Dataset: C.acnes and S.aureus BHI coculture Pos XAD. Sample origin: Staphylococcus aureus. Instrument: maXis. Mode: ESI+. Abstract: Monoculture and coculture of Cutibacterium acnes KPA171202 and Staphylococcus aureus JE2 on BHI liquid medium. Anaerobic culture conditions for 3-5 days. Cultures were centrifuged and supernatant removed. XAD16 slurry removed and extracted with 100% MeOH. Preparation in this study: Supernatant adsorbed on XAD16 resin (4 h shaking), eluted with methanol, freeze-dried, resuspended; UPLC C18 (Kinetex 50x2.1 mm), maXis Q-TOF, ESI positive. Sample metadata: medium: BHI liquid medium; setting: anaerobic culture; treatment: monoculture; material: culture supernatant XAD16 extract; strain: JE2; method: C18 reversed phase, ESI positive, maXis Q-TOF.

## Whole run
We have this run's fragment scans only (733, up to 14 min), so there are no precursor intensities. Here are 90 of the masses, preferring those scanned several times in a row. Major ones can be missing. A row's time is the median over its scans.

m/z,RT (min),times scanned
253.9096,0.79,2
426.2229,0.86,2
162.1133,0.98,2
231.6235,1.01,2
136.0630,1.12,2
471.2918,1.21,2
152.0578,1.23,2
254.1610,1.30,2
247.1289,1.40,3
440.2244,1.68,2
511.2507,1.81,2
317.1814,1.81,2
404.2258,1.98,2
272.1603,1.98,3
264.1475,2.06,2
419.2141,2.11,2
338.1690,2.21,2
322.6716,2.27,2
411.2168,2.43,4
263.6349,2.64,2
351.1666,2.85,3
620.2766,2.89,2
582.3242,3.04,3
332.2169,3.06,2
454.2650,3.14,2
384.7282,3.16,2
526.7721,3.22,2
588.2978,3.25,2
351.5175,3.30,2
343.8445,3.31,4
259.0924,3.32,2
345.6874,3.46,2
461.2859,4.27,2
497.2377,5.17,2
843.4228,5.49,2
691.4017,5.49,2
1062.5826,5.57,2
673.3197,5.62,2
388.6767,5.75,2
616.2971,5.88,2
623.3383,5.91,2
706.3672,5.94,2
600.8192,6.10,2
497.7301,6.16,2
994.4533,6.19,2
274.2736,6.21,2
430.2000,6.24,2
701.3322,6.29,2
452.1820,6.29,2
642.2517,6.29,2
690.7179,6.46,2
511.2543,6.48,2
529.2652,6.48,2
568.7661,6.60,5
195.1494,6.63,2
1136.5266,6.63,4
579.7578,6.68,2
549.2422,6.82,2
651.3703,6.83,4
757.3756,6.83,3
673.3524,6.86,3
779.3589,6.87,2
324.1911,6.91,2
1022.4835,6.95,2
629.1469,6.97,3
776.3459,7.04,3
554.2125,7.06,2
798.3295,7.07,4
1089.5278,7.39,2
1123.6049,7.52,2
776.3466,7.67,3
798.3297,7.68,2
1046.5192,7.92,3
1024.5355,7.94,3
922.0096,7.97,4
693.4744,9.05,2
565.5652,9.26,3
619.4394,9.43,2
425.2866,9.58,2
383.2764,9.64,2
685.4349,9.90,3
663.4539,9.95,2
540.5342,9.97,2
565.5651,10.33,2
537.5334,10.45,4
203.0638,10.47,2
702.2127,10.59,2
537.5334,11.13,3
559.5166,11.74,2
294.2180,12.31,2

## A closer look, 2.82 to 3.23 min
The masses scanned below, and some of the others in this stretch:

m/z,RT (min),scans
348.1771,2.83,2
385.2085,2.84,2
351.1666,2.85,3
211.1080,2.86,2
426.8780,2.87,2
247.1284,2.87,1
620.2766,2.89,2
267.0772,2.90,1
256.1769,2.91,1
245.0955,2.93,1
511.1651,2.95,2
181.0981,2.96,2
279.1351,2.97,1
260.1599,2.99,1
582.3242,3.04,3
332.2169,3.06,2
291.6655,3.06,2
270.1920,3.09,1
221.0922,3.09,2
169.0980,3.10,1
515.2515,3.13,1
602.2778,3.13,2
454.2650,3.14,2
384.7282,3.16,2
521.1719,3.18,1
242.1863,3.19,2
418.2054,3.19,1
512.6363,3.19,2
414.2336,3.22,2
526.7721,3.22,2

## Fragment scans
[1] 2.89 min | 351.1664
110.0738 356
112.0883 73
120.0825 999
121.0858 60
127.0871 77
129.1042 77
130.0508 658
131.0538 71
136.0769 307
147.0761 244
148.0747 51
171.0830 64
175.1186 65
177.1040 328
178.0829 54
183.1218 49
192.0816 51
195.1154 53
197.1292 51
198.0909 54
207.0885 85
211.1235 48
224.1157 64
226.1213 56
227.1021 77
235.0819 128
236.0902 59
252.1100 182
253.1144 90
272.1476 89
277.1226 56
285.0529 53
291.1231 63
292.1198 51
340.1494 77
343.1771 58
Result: Composition C16H23N4O5+; not identified further.

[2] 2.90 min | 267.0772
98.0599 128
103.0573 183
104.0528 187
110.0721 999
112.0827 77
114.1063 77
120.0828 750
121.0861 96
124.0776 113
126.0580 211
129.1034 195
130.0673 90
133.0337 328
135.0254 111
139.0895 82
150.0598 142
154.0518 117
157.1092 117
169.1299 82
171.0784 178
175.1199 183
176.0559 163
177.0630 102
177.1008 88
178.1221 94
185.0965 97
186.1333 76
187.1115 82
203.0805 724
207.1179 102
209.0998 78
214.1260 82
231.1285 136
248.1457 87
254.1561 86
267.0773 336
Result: [M+Na]+ of C10H16N2O3S; a weak lead is Cyclo(L-Pro-OMet), C[S+]([O-])CCC1NC(=O)C2CCCN2C1=O or something close to it. Class: Carboxylic acids and derivatives. This ion alone may not settle the call.
Assigned peaks: m/z 98.0599 C5H8NO+ | m/z 103.0573 C5H11S+ | m/z 104.0528 C4H10NS+ | m/z 120.0828 C5H14NS+ | m/z 130.0673 C6H12NS+ | m/z 135.0254 C8H7S+ | m/z 154.0518 C4H12NO3S+ | m/z 171.0784 C10H12NaO+ | m/z 175.1199 C9H16N2Na+ | m/z 176.0559 C7H9N2NaO2+• | m/z 177.0630 C7H10N2NaO2+ | m/z 177.1008 C10H13N2O+ | m/z 267.0773 C10H16N2NaO3S+ precursor

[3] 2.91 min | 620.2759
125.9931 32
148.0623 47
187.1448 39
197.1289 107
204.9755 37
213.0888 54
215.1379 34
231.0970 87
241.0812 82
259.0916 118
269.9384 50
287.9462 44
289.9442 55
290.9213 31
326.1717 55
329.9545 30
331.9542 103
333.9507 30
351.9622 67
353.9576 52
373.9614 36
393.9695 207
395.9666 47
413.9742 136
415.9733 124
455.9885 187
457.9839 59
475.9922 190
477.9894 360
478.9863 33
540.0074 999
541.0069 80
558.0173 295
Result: Composition C25H42N5O13+; not identified further. This scan alone may not settle the call. Much of the strong signal is not assigned to this ion.

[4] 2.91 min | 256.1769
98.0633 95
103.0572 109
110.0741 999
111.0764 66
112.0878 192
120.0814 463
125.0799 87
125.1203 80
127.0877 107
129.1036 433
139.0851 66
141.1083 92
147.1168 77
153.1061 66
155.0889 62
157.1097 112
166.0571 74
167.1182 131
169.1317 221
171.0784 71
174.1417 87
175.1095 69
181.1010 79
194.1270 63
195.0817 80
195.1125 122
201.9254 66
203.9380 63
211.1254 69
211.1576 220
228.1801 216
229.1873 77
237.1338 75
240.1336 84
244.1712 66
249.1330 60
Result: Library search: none. No confident formula. Fragments with one fitting formula: 167.1182 C9H15N2O+, 147.1168 C11H15+.

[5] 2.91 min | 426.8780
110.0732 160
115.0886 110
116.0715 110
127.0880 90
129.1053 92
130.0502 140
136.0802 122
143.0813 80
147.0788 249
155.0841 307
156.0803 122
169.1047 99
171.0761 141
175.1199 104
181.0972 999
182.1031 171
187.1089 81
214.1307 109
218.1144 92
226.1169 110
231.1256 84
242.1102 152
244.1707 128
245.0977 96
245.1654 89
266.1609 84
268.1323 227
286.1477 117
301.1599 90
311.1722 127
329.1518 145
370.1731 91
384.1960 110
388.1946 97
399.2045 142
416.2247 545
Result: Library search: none. No confident formula. Fragments with one fitting formula: 156.0803 C11H10N+, 130.0502 C5H8NO3+.

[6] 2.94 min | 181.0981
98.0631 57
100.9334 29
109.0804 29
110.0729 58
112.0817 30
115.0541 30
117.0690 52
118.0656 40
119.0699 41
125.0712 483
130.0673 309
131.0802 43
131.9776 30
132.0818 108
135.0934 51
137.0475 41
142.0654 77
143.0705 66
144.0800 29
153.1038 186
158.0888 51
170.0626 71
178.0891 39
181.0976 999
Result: Tentative composition C7H18O3P+. This scan alone may not settle the call.

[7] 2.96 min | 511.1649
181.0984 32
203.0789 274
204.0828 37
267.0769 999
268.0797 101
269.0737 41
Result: Elutes with scan 2, and together they fit one molecule, C10H16N2O3S, as [M+Na]+ there and [2M+Na]+ here. So this ion is probably C20H32N4NaO6S2+.
Assigned peaks: m/z 203.0789 C9H12N2NaO2+

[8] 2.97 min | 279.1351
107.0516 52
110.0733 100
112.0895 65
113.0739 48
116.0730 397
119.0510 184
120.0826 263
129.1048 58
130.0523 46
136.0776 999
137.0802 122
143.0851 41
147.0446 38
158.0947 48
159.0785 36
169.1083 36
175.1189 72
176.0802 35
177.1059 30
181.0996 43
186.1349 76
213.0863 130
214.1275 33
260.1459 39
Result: Tentative composition C14H19N2O4+. This scan alone may not settle the call. Much of the strong signal is not assigned to this ion.

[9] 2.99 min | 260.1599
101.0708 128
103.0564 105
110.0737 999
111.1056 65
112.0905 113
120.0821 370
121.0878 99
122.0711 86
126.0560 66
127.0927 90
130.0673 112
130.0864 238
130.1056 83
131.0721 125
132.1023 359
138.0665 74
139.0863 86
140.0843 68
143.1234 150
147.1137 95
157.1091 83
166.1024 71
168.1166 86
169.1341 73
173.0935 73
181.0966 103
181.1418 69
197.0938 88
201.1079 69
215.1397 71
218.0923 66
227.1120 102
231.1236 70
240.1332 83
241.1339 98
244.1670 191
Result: Tentative composition C11H22N3O4+. This spectrum alone may not be enough to confirm it.

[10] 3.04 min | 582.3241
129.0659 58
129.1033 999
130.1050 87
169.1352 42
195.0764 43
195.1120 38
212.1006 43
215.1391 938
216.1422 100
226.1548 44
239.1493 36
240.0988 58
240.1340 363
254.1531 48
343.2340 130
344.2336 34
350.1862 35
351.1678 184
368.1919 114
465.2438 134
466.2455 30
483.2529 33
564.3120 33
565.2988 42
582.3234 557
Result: Likely formula C26H43N7O8 ([M+H]+, ion C26H44N7O8+). Class: Polypeptides.
Assigned peaks: m/z 129.0659 C5H9N2O2+ | m/z 195.0764 C9H11N2O3+ | m/z 215.1391 C10H19N2O3+ | m/z 226.1548 C11H20N3O2+ | m/z 240.0988 C11H10N7+ | m/z 240.1340 C11H18N3O3+ | m/z 254.1531 C17H20NO+ | m/z 343.2340 C16H31N4O4+ | m/z 351.1678 C18H25NO6+• | m/z 368.1919 C16H26N5O5+ | m/z 565.2988 C26H41N6O8+ | m/z 582.3234 C26H44N7O8+ precursor

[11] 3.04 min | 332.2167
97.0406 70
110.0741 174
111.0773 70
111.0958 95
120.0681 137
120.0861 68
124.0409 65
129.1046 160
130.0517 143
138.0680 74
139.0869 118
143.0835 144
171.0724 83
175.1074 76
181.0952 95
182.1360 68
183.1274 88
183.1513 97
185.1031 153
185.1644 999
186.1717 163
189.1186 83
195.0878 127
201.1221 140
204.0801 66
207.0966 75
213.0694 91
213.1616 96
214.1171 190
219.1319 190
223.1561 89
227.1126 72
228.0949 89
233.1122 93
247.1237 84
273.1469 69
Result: Tentative composition C15H30N3O5+.
Ranked candidates for C15H29N3O5 [M+H]+: Leu-Val-Thr, CC(C)CC(N)C(=O)NC(C(=O)NC(C(=O)O)C(C)O)C(C)C, p=10% | other, p=90%
Assigned peaks: m/z 120.0681 C7H8N2+• | m/z 130.0517 C8H6N2+• | m/z 139.0869 C7H11N2O+ | m/z 175.1074 C7H15N2O3+ | m/z 185.1644 C10H21N2O+ | m/z 201.1221 C9H17N2O3+ | m/z 207.0966 C7H15N2O5+ | m/z 214.1171 C9H16N3O3+ | m/z 219.1319 C9H19N2O4+ | m/z 233.1122 C9H17N2O5+

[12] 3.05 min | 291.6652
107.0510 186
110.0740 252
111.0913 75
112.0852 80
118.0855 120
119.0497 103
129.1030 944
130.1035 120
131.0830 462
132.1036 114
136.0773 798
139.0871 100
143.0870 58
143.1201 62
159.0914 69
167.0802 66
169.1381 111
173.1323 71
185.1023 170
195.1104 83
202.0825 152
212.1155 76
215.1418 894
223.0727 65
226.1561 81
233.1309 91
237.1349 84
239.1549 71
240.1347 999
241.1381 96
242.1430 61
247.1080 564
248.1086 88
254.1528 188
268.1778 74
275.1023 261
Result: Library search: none. No confident formula.

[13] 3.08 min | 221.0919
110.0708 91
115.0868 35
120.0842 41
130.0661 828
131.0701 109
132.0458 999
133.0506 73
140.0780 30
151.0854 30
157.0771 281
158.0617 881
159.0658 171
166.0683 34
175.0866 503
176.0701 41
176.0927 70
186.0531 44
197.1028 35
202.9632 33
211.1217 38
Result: Composition C11H13N2O3+; not identified further. This scan alone may not settle the call.

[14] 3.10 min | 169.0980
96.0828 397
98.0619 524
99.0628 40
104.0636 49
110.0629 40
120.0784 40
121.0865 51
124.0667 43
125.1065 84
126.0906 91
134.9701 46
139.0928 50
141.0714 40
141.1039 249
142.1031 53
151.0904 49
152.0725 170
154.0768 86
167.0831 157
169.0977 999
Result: Composition C8H13N2O2+; not identified further. This scan alone may not settle the call.

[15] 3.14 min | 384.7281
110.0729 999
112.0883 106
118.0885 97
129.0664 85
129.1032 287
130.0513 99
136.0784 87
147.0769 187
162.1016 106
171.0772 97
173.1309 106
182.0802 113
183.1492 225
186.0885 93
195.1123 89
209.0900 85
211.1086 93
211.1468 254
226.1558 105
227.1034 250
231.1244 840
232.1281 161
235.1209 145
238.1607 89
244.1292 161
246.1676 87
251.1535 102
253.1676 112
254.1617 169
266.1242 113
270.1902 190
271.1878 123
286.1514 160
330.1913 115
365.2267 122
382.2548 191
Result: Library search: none. No confident formula. Fragments with one fitting formula: 162.1016 C9H12N3+.

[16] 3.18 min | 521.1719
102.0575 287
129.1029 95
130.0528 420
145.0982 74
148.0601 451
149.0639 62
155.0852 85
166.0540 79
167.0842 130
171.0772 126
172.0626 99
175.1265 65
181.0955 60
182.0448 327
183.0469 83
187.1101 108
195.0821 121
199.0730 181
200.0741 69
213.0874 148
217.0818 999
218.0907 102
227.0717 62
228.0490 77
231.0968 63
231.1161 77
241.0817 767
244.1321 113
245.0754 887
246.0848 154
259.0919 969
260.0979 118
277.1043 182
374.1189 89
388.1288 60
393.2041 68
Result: Likely formula C19H28N4O13 ([M+H]+, ion C19H29N4O13+).
Ranked candidates for C19H28N4O13 [M+H]+: NC(CC(=O)O)C(=O)NC(CCC(=O)O)C(=O)NC(CCC(=O)O)C(=O)NC(CCC(=O)O)C(=O)O (in silico), p=9% | NC(CC(=O)O)C(=O)NC(CCC(=O)O)C(=O)NC(CCC(=O)NC(CCC(=O)O)C(=O)O)C(=O)O (in silico), p=3% | other, p=88%
Assigned peaks: m/z 130.0528 C8H6N2+• | m/z 148.0601 C5H10NO4+ | m/z 155.0852 C12H11+ | m/z 167.0842 C13H11+ | m/z 181.0955 C9H13N2O2+ | m/z 182.0448 C8H8NO4+ | m/z 199.0730 C11H9N3O+• | m/z 213.0874 C9H13N2O4+ | m/z 217.0818 C8H13N2O5+ | m/z 218.0907 C11H12N3O2+ | m/z 228.0490 C9H10NO6+ | m/z 231.0968 C9H15N2O5+ | m/z 241.0817 C10H13N2O5+ | m/z 244.1321 C15H18NO2+ | m/z 245.0754 C9H13N2O6+ | m/z 246.0848 C9H14N2O6+• | m/z 259.0919 C10H15N2O6+ | m/z 277.1043 C13H15N3O4+• | m/z 374.1189 C14H20N3O9+

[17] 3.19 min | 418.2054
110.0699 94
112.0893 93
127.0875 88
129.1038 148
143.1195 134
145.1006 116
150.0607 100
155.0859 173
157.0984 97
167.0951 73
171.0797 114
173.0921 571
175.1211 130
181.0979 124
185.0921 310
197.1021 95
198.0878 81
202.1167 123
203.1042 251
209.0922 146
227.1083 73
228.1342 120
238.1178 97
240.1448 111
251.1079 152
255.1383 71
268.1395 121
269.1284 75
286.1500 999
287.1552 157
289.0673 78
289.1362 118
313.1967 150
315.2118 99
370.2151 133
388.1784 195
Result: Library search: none. No confident formula. Fragments with one fitting formula: 155.0859 C12H11+, 145.1006 C11H13+.

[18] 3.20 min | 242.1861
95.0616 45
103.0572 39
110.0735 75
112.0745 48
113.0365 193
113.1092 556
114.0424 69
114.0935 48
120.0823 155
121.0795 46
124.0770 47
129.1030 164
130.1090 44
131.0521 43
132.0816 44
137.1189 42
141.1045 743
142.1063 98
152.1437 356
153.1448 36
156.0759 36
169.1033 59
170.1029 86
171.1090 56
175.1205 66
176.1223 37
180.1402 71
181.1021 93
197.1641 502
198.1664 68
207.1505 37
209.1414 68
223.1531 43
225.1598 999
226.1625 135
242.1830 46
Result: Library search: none. No confident formula. Neutral losses: NH3 to 225.1598, CH3NO to 197.1641. Fragments with one fitting formula: 152.1437 C10H18N+.

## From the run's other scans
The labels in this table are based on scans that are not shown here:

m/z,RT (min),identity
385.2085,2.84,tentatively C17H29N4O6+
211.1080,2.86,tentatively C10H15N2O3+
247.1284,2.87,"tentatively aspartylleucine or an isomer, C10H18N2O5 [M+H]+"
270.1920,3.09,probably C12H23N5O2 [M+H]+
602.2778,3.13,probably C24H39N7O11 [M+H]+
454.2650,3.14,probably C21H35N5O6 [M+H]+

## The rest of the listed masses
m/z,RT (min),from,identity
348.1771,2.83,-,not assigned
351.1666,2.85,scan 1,probably C16H23N4O5+
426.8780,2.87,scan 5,not assigned
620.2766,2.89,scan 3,probably C25H42N5O13+ (the spectrum may be mixed)
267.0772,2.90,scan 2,"tentatively Cyclo(L-Pro-OMet) or an isomer, C10H16N2O3S [M+Na]+"
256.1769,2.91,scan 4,not assigned
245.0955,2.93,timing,probably [M+H]+ of the molecule that gives 267.0772 (tentatively Cyclo(L-Pro-OMet) or an isomer)
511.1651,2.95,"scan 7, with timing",probably [2M+Na]+ of the molecule that gives 267.0772 (tentatively Cyclo(L-Pro-OMet) or an isomer)
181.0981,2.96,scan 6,tentatively C7H18O3P+
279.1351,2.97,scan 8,tentatively C14H19N2O4+ (the spectrum may be mixed)
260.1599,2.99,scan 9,tentatively C11H22N3O4+
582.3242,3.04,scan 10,probably C26H43N7O8 [M+H]+
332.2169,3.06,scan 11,tentatively C15H30N3O5+
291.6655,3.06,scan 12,not assigned
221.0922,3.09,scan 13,probably C11H13N2O3+
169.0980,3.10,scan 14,probably C8H13N2O2+
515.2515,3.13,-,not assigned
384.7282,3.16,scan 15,not assigned
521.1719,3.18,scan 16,probably C19H28N4O13 [M+H]+
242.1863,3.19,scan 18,not assigned
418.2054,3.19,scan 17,not assigned
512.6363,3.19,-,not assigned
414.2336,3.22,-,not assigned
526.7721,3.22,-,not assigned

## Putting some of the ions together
- At 2.90 min, 3 masses probably come from one molecule, tentatively Cyclo(L-Pro-OMet) or an isomer (C10H16N2O3S): 267.0772 [M+Na]+, 245.0955 [M+H]+ and 511.1651 [2M+Na]+.